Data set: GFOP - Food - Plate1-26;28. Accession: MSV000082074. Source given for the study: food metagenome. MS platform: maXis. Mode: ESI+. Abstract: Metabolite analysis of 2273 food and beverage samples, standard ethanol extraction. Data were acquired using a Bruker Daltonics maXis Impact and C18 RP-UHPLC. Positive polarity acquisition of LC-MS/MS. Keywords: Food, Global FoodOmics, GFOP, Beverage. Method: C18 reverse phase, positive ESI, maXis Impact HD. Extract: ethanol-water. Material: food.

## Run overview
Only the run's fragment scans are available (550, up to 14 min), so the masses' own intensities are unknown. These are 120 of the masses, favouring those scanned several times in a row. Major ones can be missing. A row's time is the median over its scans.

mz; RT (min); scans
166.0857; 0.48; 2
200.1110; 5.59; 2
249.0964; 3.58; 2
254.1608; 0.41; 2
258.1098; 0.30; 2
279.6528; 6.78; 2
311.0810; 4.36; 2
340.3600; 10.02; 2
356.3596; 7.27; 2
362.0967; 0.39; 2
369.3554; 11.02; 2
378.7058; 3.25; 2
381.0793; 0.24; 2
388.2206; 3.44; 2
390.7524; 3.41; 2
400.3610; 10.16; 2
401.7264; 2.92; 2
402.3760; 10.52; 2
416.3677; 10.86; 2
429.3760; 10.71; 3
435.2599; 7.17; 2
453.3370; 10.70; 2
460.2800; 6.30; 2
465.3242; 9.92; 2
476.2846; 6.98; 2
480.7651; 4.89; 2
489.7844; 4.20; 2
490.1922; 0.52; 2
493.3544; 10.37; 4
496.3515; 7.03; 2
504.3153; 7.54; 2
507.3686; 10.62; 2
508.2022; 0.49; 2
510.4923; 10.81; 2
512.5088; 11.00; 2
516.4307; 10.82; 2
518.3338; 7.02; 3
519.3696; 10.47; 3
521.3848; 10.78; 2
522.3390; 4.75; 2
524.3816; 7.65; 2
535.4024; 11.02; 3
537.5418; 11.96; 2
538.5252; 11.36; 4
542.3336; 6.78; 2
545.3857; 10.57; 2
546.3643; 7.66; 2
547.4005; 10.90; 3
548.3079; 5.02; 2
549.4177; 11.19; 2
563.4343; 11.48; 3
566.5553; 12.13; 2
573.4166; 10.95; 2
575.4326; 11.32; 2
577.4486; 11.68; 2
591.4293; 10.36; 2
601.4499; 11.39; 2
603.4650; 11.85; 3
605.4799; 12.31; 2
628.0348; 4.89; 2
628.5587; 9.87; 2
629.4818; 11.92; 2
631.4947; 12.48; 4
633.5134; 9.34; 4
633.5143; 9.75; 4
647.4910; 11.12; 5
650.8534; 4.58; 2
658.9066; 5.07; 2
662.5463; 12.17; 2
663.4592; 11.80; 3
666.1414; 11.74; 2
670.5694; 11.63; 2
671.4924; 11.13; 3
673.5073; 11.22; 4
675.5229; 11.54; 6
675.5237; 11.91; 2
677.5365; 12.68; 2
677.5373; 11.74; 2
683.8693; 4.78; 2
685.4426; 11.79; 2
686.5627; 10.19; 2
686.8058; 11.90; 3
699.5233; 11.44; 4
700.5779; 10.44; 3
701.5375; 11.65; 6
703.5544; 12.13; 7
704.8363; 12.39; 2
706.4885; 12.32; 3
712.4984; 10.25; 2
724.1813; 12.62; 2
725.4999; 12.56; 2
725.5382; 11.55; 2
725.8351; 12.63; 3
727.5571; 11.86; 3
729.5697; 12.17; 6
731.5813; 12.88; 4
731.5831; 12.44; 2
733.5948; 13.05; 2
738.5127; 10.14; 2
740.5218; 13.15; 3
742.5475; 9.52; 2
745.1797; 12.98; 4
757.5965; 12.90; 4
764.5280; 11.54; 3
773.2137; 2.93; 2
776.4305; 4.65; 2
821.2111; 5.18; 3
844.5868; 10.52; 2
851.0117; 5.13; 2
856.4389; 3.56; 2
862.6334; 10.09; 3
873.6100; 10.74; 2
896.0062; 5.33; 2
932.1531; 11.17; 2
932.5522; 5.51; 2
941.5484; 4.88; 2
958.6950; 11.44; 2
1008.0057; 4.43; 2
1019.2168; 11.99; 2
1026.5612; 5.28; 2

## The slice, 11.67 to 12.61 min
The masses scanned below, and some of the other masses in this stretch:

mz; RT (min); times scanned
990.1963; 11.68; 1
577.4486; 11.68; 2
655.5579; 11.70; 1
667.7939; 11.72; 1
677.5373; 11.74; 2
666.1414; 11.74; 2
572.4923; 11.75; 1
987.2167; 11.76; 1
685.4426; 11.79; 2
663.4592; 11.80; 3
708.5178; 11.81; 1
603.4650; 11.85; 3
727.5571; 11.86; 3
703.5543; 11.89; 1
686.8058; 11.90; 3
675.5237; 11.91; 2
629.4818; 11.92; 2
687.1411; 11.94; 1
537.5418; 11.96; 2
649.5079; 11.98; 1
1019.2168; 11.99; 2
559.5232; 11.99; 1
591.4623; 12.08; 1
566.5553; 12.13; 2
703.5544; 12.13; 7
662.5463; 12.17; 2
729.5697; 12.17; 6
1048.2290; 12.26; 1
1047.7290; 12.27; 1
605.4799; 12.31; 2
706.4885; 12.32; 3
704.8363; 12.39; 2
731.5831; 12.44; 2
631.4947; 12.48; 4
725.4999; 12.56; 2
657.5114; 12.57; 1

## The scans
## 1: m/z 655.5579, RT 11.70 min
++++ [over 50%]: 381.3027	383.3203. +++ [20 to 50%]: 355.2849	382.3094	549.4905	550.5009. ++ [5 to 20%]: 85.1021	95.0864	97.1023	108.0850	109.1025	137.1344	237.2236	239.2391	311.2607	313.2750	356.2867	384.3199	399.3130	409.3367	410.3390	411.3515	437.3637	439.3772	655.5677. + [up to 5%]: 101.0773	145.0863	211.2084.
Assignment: Low-mass fragments fit 109.1025 C8H13+, 97.1023 C7H13+, 95.0864 C7H11+, 85.1021 C6H13+.

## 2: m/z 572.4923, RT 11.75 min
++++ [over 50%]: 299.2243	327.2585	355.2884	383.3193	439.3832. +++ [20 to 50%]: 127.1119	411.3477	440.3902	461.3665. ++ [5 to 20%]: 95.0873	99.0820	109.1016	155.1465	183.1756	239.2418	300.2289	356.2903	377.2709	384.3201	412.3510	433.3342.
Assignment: The ion is C33H66NO6+. Confidence 1.00.
Assigned peaks: 109.1016 C8H13+ | 127.1119 C8H15O+ | 183.1756 C12H23O+ | 411.3477 C25H47O4+ | 440.3902 C30H50NO+

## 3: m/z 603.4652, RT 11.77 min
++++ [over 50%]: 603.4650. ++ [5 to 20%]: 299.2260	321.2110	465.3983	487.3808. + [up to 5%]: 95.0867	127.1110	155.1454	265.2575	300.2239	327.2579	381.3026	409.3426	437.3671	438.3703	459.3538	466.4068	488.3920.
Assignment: Tentative composition C35H64NaO6+. A better scan would help confirm this.

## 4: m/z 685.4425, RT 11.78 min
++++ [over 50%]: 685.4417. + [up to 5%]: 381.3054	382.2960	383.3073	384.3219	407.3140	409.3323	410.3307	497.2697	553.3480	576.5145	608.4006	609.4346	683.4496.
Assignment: Tentative composition C42H63NaO4P+. Another ion of the same compound would help confirm this.

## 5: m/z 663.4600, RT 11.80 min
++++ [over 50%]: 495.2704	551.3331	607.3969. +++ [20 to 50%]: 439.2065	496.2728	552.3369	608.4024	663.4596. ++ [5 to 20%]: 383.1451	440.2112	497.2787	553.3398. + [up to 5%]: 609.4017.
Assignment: The ion is C42H64O4P+.

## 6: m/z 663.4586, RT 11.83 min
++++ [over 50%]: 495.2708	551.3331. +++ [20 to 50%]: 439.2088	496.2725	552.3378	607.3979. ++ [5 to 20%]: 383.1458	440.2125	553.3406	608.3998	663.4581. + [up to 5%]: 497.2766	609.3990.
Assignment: The ion is C42H64O4P+.

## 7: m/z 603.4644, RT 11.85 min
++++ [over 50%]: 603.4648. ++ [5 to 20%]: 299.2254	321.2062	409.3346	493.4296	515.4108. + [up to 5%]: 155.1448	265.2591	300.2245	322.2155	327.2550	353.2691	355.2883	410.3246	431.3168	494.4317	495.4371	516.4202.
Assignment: The ion is C35H64NaO6+.

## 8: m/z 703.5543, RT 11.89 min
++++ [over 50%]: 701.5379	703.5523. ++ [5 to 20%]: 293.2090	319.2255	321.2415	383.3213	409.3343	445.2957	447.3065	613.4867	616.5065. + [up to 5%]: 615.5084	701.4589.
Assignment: Candidate ion formulas, none certain: C43H75O7+, score 0.19.

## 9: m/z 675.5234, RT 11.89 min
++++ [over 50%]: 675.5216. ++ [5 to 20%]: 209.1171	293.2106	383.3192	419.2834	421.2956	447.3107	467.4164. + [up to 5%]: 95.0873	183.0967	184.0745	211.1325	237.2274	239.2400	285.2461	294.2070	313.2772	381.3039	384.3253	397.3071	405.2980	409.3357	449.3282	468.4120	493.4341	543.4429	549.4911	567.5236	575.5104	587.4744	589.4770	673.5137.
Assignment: Tentative composition C39H72NaO7+. A better scan would help confirm this.

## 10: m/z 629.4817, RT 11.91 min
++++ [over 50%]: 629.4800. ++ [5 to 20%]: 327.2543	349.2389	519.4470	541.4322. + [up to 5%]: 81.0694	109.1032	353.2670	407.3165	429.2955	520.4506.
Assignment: Tentative composition C37H66NaO6+.
Assigned peaks: 81.0694 C6H9+ | 327.2543 C19H35O4+ | 349.2389 C21H33O4+ | 429.2955 C25H42NaO4+ | 629.4800 precursor

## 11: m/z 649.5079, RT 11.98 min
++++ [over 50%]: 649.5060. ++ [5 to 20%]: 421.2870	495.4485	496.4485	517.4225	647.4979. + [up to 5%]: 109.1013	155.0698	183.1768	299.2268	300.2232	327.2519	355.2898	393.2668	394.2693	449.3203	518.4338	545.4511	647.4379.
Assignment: Tentative composition C37H70NaO7+.
Assigned peaks: 109.1013 C8H13+ | 155.0698 C8H11O3+ | 449.3203 C25H46NaO5+ | 495.4485 C33H60NaO+ | 517.4225 C31H58NaO4+ | 649.5060 precursor

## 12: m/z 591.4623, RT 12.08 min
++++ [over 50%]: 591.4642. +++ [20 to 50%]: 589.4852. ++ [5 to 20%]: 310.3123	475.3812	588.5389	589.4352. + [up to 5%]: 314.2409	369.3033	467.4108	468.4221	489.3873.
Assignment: The ion is C34H64NaO6+. A better scan would help confirm this.

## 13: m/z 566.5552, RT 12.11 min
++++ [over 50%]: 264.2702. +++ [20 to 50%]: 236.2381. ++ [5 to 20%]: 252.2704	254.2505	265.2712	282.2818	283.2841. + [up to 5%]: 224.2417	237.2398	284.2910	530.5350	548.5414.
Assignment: A weak lead: Cer 36:1;O2, C36H71NO3, [M+H]+. Confidence 0.66.
Assigned peaks: 236.2381 C16H30N+ | 252.2704 C17H34N+ | 264.2702 C18H34N+ | 548.5414 C36H70NO2+ (H2O lost)

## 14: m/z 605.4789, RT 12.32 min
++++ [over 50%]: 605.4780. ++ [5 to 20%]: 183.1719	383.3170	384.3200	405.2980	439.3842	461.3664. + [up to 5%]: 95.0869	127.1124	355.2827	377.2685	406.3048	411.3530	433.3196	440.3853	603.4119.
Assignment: Tentative composition C35H66NaO6+.
Assigned peaks: 95.0869 C7H11+ | 127.1124 C8H15O+ | 377.2685 C21H38NaO4+ | 383.3170 C23H43O4+ | 405.2980 C23H42NaO4+ | 605.4780 precursor

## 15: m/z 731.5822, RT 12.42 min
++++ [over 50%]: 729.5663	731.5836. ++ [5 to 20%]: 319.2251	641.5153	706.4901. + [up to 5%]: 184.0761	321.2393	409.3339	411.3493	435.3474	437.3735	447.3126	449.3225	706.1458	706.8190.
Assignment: Candidate ion formulas, none certain: C45H79O7+, score 0.40.

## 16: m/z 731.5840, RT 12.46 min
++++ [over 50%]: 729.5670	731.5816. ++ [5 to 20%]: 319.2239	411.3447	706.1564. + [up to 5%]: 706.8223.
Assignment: Candidate ion formulas, none certain: C45H79O7+, score 0.19.

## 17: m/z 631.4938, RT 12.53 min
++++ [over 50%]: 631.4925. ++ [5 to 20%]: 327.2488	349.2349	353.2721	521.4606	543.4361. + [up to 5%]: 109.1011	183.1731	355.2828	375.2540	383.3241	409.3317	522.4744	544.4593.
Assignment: Ion C37H68NaO6+, likely [M+Na]+ of C37H68O6; structure open. Confidence 0.93. Class: Glycerolipids.
Assigned peaks: 109.1011 C8H13+ | 183.1731 C12H23O+ | 327.2488 C17H36NaO4+ | 521.4606 C33H61O4+ | 631.4925 precursor

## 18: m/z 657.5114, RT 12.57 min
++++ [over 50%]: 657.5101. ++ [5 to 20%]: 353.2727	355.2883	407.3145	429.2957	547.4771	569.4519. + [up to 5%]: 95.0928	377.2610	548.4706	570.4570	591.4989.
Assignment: Tentative composition C39H70NaO6+. A better scan would help confirm this.

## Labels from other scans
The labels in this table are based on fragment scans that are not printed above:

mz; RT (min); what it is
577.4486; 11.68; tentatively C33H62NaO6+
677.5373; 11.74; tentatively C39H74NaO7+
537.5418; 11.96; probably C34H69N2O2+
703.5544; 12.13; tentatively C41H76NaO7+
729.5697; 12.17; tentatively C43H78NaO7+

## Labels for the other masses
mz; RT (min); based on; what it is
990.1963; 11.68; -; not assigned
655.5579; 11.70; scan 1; not assigned
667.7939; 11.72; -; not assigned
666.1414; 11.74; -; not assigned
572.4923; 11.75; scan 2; C33H66NO6+
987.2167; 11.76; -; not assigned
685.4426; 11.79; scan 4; tentatively C42H63NaO4P+
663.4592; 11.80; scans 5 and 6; probably C42H64O4P+
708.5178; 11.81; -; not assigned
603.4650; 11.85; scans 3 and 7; tentatively C35H64NaO6+
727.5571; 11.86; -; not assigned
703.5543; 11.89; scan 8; not assigned
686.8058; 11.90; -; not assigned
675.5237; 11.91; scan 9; tentatively C39H72NaO7+
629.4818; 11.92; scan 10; tentatively C37H66NaO6+
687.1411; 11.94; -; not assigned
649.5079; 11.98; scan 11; tentatively C37H70NaO7+
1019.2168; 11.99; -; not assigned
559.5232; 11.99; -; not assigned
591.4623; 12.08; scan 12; probably C34H64NaO6+
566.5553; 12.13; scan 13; tentatively Cer 36:1;O2, C36H71NO3 [M+H]+
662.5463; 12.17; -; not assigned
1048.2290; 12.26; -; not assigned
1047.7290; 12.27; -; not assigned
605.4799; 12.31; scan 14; tentatively C35H66NaO6+
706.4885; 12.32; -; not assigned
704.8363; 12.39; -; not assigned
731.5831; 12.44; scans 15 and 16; not assigned
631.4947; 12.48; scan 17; probably C37H68O6 [M+Na]+
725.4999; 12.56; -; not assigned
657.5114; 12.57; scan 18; tentatively C39H70NaO6+